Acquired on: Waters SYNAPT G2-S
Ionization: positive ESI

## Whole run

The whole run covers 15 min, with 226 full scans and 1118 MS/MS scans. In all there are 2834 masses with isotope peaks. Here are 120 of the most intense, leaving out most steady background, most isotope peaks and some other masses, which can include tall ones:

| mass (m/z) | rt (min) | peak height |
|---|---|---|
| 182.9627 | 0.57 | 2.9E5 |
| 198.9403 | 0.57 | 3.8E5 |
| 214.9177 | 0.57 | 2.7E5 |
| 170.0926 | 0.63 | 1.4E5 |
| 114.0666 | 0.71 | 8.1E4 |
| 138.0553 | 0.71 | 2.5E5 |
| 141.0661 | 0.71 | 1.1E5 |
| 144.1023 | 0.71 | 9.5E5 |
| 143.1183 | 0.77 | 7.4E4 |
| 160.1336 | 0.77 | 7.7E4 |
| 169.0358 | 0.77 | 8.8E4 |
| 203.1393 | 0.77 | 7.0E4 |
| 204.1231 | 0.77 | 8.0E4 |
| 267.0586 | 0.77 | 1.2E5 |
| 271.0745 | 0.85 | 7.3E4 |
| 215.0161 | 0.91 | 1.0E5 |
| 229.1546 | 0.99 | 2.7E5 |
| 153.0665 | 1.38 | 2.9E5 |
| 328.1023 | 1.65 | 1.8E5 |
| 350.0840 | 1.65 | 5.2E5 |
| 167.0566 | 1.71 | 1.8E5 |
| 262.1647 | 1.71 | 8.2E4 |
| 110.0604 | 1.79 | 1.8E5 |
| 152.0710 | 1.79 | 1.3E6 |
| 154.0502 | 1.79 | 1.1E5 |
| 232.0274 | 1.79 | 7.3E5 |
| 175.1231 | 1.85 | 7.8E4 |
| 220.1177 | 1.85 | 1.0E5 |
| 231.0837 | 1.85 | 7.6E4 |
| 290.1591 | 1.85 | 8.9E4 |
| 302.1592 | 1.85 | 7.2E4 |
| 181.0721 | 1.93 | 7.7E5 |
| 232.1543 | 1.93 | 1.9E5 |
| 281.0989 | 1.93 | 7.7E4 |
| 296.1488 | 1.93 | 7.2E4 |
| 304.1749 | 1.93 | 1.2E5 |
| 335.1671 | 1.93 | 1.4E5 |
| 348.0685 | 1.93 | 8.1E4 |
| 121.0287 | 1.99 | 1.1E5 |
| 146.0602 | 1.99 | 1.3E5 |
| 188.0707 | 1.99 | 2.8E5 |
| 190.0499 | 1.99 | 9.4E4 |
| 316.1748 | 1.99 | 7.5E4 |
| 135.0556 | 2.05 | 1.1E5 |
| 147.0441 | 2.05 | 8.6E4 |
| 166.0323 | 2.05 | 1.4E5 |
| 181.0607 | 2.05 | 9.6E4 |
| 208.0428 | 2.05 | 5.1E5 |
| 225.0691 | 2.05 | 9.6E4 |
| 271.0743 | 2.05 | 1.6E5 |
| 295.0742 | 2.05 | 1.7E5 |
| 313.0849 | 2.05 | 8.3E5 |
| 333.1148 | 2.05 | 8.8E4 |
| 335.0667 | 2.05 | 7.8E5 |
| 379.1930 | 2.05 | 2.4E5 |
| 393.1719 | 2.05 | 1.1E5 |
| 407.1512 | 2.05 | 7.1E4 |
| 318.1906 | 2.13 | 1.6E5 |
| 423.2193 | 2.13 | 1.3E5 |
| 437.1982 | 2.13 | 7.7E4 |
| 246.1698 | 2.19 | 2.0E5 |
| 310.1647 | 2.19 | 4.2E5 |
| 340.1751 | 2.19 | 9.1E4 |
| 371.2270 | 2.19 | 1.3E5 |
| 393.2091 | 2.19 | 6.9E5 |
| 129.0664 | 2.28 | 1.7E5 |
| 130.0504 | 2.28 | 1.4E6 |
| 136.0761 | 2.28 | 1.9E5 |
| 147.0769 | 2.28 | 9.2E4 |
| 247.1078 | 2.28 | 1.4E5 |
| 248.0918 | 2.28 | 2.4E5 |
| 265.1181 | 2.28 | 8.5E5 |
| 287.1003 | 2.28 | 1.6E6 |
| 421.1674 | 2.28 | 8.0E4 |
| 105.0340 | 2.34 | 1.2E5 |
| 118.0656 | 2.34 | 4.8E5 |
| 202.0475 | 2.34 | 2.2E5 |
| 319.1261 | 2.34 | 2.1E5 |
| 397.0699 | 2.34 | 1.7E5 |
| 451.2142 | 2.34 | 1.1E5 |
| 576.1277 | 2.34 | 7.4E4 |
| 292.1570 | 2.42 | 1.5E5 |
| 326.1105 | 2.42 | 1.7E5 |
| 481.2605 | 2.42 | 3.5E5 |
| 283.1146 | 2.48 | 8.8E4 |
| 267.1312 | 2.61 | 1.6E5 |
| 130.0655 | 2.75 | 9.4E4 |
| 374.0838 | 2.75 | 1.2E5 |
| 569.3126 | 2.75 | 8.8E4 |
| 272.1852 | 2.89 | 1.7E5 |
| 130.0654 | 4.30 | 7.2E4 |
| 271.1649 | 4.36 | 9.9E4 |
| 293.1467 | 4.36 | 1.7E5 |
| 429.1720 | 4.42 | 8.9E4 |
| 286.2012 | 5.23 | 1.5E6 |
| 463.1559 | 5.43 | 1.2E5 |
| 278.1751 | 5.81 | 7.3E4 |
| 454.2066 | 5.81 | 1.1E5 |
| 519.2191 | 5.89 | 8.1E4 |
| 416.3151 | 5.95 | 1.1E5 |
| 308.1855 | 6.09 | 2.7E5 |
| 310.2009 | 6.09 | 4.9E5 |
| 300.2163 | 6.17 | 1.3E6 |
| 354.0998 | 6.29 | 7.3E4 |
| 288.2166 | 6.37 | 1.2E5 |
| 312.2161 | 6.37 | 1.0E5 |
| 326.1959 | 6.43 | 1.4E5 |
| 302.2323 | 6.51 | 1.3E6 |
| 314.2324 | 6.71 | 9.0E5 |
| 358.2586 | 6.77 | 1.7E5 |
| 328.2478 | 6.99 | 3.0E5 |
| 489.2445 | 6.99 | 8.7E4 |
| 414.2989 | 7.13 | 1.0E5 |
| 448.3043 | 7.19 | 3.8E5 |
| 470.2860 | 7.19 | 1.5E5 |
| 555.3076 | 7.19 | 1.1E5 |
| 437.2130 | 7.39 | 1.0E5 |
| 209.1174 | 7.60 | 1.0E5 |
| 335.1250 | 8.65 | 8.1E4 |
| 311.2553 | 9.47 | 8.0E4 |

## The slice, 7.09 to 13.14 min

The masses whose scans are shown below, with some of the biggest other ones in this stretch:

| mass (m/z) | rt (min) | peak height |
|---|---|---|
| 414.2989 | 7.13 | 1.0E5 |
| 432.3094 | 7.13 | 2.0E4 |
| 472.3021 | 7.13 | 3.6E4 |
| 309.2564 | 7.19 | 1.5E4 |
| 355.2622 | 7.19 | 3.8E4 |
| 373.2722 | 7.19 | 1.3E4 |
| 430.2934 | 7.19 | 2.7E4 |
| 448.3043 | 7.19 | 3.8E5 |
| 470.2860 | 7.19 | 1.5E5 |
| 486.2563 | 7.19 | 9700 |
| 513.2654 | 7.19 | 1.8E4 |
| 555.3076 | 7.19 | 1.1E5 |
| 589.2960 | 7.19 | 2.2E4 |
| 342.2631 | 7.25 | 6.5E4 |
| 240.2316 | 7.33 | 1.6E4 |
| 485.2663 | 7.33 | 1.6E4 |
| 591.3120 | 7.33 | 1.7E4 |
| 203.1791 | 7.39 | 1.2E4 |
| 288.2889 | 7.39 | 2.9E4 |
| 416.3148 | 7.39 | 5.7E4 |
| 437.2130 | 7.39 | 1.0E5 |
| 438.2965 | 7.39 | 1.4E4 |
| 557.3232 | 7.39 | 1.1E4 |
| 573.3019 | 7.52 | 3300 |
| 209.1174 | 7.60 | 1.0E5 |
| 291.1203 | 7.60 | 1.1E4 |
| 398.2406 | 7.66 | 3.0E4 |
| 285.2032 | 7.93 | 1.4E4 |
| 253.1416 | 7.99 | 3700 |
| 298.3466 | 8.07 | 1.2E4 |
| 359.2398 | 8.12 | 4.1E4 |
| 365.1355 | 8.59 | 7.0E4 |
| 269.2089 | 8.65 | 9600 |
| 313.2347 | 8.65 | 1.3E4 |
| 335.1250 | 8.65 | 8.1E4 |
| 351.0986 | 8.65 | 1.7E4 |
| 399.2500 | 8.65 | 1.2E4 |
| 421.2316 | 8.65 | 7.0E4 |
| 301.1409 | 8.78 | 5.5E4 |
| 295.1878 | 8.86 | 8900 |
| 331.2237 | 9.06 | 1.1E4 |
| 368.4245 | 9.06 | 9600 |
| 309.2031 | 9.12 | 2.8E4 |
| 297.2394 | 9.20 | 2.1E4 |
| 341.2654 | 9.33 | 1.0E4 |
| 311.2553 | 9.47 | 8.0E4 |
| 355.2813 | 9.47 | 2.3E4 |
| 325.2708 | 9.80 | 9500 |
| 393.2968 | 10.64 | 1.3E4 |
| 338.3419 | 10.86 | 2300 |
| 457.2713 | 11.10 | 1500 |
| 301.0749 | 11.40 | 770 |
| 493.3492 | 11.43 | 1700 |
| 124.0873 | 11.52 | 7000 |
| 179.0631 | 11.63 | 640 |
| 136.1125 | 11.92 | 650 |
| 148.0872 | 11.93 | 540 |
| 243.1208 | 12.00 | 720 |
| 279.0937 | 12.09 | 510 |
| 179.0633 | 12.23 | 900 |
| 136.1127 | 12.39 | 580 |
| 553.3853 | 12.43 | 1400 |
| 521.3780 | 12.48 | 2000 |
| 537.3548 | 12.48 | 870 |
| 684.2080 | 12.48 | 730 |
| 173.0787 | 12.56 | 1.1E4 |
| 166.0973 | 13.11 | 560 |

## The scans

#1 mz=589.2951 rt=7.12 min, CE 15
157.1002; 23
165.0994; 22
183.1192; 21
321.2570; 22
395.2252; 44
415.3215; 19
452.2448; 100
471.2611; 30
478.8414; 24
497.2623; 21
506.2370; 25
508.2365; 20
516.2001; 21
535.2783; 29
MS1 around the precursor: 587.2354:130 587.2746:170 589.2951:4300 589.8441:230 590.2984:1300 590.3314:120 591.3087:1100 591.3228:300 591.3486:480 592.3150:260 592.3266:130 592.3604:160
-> Ion formula probably C30H46NaO10+. A better scan would help confirm this. Estimated probability 0.79.
Annotated peaks: 395.2252 C18H35O9+ loss of C12H11NaO

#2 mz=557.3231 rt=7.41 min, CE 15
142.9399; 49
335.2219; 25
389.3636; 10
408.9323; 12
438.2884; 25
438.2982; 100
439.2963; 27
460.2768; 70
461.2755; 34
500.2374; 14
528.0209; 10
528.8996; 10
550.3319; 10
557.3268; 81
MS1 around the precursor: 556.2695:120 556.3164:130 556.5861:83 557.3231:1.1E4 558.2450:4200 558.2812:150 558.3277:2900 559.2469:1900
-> No confident match or formula.

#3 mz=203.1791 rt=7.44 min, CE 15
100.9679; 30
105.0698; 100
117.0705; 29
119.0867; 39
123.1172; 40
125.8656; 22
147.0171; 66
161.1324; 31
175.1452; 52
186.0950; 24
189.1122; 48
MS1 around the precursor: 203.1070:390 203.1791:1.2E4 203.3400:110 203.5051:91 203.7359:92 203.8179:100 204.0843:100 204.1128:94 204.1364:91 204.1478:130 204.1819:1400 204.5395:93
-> Ion formula C15H23+; adduct and structure open.

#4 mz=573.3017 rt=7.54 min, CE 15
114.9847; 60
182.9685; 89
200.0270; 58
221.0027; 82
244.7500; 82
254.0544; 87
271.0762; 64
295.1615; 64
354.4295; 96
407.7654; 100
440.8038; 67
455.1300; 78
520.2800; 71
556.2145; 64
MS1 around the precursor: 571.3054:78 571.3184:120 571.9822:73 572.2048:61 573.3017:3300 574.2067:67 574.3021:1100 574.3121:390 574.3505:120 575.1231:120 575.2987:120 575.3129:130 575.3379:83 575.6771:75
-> Ion formula probably C30H46NaO9+. Another ion of the same compound would help confirm this. Some main peaks are unassigned, so the spectrum may be mixed.

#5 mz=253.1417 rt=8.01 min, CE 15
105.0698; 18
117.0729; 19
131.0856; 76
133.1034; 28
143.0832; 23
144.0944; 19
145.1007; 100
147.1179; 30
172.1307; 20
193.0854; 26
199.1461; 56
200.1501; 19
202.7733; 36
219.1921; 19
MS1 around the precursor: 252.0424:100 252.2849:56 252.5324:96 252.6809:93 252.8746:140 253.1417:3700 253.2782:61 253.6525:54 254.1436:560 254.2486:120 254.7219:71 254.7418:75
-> Small ions: 131.0856 C10H11+, 105.0698 C8H9+.

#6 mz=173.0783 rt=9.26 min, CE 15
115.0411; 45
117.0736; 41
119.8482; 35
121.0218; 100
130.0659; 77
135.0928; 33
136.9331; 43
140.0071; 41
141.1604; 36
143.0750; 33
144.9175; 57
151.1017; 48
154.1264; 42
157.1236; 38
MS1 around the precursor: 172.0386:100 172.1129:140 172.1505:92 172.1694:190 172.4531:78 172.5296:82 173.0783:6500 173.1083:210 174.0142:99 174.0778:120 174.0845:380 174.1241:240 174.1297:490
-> Not annotated.

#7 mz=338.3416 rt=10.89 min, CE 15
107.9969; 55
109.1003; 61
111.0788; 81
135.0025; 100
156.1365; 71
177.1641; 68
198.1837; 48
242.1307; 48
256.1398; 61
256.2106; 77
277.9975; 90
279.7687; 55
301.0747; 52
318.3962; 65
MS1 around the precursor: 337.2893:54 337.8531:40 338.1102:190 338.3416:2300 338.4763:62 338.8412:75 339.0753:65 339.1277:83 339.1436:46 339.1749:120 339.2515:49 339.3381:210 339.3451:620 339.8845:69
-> Ion formula probably C22H44NO+. A better scan would help confirm this. Some main peaks are unassigned, so the spectrum may be mixed.

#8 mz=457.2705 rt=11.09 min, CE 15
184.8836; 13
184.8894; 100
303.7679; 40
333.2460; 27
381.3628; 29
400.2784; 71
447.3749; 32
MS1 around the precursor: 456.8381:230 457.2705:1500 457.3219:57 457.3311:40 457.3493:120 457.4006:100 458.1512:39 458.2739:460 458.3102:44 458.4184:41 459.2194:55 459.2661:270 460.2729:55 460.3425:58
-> Ion formula C26H42KO4+; adduct and structure open. Another ion of the same compound would help confirm this. Some main peaks are unassigned, so the spectrum may be mixed.

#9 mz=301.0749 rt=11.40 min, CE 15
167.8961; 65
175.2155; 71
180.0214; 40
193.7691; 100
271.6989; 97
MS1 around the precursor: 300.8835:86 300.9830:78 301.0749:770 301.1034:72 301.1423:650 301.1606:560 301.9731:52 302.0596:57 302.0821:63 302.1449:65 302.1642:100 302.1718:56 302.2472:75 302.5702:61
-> Ion formula C18H15NaOP+; adduct and structure open. Another ion of the same compound would help confirm this. Some main peaks are unassigned, so the spectrum may be mixed. The spectrum may be mixed.

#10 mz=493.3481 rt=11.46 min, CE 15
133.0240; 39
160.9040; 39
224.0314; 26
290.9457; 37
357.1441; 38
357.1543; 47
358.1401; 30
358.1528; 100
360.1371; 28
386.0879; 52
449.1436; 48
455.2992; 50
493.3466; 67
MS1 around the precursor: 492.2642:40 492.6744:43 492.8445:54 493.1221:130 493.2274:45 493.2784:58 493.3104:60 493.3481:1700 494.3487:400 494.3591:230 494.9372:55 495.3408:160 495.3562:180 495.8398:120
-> Ion formula probably C27H50NaO6+. A better scan would help confirm this. Some main peaks are unassigned, so the spectrum may be mixed.

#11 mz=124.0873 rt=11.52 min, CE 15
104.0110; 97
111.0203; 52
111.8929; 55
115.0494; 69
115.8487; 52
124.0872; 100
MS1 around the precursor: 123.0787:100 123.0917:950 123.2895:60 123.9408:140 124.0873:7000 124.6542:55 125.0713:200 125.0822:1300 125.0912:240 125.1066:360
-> Ion formula probably C6H10N3+. A better scan would help confirm this. Some main peaks are unassigned, so the spectrum may be mixed.

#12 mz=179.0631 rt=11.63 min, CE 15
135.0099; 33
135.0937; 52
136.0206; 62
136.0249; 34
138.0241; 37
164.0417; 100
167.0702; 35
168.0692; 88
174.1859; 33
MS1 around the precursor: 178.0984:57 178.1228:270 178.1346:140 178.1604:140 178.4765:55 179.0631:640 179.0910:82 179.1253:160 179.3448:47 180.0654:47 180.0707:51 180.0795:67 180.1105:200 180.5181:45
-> Ion formula C9H11N2S+; adduct and structure open. A better scan would help confirm this. The spectrum may be mixed.

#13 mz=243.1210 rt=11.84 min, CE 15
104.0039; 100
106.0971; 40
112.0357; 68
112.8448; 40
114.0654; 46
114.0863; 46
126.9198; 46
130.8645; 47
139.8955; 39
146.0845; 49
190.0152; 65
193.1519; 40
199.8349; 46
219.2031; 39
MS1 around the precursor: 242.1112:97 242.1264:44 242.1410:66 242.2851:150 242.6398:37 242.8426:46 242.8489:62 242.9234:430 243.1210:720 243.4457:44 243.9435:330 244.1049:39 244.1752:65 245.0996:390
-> Small ions: 114.0654 C4H8N3O+, 106.0971 C3H12N3O+. The spectrum may be mixed.

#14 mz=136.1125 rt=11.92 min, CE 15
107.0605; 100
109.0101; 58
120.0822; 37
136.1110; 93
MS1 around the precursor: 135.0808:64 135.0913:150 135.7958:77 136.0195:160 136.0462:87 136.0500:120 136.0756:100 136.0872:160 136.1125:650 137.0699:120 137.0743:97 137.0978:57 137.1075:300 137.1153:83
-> Ion formula C9H14N+; adduct and structure open. A better scan would help confirm this. Some main peaks are unassigned, so the spectrum may be mixed. The spectrum may be mixed.

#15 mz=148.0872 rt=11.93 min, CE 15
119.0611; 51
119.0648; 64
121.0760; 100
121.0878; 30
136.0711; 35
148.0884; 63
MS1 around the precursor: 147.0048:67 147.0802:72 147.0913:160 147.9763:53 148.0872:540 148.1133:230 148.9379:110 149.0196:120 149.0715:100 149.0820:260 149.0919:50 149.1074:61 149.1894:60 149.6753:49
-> C8H10N3+; most likely C8H9N3 as [M+H]+. No structure assigned. Estimated probability 0.71. The spectrum may be mixed.
Annotated peaks: 119.0611 C7H7N2+ loss of CH3N | 121.0760 C7H9N2+ loss of HCN | 148.0884 C8H10N3+ (precursor)
Candidates for C8H9N3 [M+H]+, with the chance of each: 8,9-dihydro-5H-pyrazino[2,3-d]azepine, C1=NCCc2nccnc2C1 (0.09) | 2,3,4,5-tetrahydro-1H-indazole-3-carbonitrile, N#CC1NNC2=C1CCC=C2 (0.04) | other (0.87)

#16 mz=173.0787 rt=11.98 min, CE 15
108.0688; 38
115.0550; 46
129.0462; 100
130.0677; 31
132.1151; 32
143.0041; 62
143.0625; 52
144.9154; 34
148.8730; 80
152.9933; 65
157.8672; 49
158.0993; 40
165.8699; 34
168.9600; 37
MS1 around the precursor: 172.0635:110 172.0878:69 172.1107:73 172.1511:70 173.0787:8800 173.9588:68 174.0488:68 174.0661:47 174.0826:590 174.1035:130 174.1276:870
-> Unknown.

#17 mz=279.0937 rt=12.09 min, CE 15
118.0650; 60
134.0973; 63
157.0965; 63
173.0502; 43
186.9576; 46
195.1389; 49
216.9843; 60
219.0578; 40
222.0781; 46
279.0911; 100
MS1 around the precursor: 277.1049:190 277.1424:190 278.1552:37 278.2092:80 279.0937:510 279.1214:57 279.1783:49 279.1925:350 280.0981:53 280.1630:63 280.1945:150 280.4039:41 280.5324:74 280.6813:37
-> Ion formula C18H16OP+; adduct and structure open. A better scan would help confirm this. Some main peaks are unassigned, so the spectrum may be mixed. The spectrum may be mixed.

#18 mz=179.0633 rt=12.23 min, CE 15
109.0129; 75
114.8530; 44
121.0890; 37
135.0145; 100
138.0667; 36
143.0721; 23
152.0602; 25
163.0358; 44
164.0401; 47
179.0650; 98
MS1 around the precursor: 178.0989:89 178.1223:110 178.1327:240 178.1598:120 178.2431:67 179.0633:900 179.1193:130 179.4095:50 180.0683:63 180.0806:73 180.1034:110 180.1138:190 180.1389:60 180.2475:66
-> Ion formula C9H11N2S+; adduct and structure open. A better scan would help confirm this.

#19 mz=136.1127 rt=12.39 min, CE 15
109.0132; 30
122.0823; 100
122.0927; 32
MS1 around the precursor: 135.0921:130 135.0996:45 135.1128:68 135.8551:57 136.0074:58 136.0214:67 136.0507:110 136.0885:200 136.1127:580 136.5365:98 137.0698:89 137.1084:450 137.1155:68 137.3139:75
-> Ion formula probably C9H14N+. A better scan would help confirm this. Some main peaks are unassigned, so the spectrum may be mixed. The spectrum may be mixed.

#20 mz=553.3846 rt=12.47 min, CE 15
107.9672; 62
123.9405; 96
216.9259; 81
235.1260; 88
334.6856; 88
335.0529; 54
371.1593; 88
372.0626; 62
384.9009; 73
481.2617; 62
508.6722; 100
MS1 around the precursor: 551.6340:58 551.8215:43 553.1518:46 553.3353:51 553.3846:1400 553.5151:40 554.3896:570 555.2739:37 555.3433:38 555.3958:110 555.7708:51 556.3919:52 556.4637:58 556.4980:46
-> Ion formula probably C30H58NaO5S+. A better scan would help confirm this. Some main peaks are unassigned, so the spectrum may be mixed.

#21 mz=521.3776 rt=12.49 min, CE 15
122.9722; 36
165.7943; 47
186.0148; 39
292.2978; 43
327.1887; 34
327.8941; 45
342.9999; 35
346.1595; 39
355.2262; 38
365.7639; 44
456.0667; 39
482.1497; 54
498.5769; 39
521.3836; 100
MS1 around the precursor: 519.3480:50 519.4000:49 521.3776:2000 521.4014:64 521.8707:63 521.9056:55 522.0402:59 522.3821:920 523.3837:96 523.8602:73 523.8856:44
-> Ion formula probably C29H54NaO6+. A better scan would help confirm this. Some main peaks are unassigned, so the spectrum may be mixed.

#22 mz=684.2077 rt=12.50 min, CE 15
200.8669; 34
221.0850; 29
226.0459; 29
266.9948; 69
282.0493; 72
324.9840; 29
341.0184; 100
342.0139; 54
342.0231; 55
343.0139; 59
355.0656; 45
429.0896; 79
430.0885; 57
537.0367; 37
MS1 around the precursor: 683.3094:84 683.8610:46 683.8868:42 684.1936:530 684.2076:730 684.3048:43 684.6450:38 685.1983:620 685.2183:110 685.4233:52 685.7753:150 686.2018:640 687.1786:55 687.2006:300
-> Reads as siloxane background ion. A better scan would help confirm this. Estimated probability 0.93. The spectrum may be mixed.

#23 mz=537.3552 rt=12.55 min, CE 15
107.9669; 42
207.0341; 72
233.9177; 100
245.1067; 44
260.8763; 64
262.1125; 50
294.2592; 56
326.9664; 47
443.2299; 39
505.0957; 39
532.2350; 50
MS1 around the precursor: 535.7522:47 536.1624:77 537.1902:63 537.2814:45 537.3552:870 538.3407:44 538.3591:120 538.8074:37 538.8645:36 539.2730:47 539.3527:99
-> Ion formula probably C29H54KO6+. Another ion of the same compound would help confirm this. Some main peaks are unassigned, so the spectrum may be mixed.

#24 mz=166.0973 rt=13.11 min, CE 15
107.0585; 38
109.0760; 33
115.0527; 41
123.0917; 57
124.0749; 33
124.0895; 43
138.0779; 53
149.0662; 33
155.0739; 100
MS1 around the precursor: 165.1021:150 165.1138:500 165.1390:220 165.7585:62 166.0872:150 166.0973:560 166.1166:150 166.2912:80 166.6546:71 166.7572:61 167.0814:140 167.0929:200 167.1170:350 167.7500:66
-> Ion formula probably C8H12N3O+. The spectrum may be mixed.

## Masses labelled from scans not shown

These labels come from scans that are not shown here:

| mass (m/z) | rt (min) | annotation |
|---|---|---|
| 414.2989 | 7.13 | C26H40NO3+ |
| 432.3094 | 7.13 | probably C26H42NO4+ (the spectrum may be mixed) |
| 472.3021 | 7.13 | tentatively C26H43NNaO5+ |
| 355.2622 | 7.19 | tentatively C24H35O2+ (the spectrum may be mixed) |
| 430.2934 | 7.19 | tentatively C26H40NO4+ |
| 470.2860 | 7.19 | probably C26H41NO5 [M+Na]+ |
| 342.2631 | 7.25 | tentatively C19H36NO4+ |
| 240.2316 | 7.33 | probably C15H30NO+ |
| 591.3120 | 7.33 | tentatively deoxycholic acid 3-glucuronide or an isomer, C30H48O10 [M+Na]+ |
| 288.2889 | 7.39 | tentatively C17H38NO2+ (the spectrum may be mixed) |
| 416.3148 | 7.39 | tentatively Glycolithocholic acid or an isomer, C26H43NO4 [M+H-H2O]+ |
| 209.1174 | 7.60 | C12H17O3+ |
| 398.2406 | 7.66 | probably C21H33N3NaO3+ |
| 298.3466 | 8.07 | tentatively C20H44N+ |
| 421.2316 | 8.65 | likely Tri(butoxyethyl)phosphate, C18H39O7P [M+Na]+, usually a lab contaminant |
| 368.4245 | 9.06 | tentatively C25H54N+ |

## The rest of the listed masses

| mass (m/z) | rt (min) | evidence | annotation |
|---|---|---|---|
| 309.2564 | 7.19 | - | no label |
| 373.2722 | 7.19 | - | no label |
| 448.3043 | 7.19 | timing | probably [M+H]+ of the molecule that gives 470.2860 (C26H41NO5) |
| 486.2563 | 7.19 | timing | probably [M+K]+ of the molecule that gives 470.2860 (C26H41NO5) |
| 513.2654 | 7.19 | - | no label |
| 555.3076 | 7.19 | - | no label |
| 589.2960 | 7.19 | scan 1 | tentatively C30H46NaO10+ |
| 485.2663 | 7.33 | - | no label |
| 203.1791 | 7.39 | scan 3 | probably C15H23+ |
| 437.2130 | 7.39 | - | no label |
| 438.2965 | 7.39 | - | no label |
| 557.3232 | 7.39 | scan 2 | no label |
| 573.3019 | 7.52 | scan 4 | tentatively C30H46NaO9+ (the spectrum may be mixed) |
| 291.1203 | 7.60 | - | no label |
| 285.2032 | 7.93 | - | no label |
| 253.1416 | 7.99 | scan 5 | no label |
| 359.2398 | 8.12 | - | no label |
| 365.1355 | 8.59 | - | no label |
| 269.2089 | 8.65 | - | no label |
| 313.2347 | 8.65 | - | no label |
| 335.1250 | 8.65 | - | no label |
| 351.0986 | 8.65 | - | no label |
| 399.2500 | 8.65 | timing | probably [M+H]+ of the molecule that gives 421.2316 (likely Tri(butoxyethyl)phosphate), usually a lab contaminant |
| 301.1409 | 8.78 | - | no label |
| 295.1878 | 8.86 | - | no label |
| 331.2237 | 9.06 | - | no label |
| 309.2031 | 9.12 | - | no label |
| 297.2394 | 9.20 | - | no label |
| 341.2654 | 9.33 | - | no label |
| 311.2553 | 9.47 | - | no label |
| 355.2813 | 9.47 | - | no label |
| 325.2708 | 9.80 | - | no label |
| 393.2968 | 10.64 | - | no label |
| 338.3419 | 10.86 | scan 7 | tentatively C22H44NO+ (the spectrum may be mixed) |
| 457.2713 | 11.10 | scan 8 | probably C26H42KO4+ (the spectrum may be mixed) |
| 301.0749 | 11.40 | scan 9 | probably C18H15NaOP+ (the spectrum may be mixed) |
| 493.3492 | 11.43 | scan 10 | tentatively C27H50NaO6+ (the spectrum may be mixed) |
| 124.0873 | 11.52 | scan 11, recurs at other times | tentatively C6H10N3+ (the spectrum may be mixed) (perhaps background, or a peak's tail) |
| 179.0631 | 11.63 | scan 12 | probably C9H11N2S+ (the spectrum may be mixed) |
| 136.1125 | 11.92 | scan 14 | probably C9H14N+ (the spectrum may be mixed) |
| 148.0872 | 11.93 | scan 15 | probably C8H9N3 [M+H]+ (the spectrum may be mixed) |
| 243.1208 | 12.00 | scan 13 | no label |
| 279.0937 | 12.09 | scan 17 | probably C18H16OP+ (the spectrum may be mixed) |
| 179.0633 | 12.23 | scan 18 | probably C9H11N2S+ |
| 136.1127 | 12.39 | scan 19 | tentatively C9H14N+ (the spectrum may be mixed) |
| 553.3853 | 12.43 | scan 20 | tentatively C30H58NaO5S+ (the spectrum may be mixed) |
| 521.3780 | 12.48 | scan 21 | tentatively C29H54NaO6+ (the spectrum may be mixed) |
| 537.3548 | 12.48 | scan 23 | tentatively C29H54KO6+ (the spectrum may be mixed) |
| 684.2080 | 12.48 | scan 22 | probably a siloxane background ion |
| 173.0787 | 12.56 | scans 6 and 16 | no label |
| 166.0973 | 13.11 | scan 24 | tentatively C8H12N3O+ (the spectrum may be mixed) |

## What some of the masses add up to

- At 7.19 min, 3 masses probably come from one molecule, C26H41NO5: 470.2860 [M+Na]+, 448.3043 [M+H]+ and 486.2563 [M+K]+.
- At 8.65 min, 2 masses probably come from one molecule, likely Tri(butoxyethyl)phosphate (C18H39O7P), usually a lab contaminant: 421.2316 [M+Na]+ and 399.2500 [M+H]+.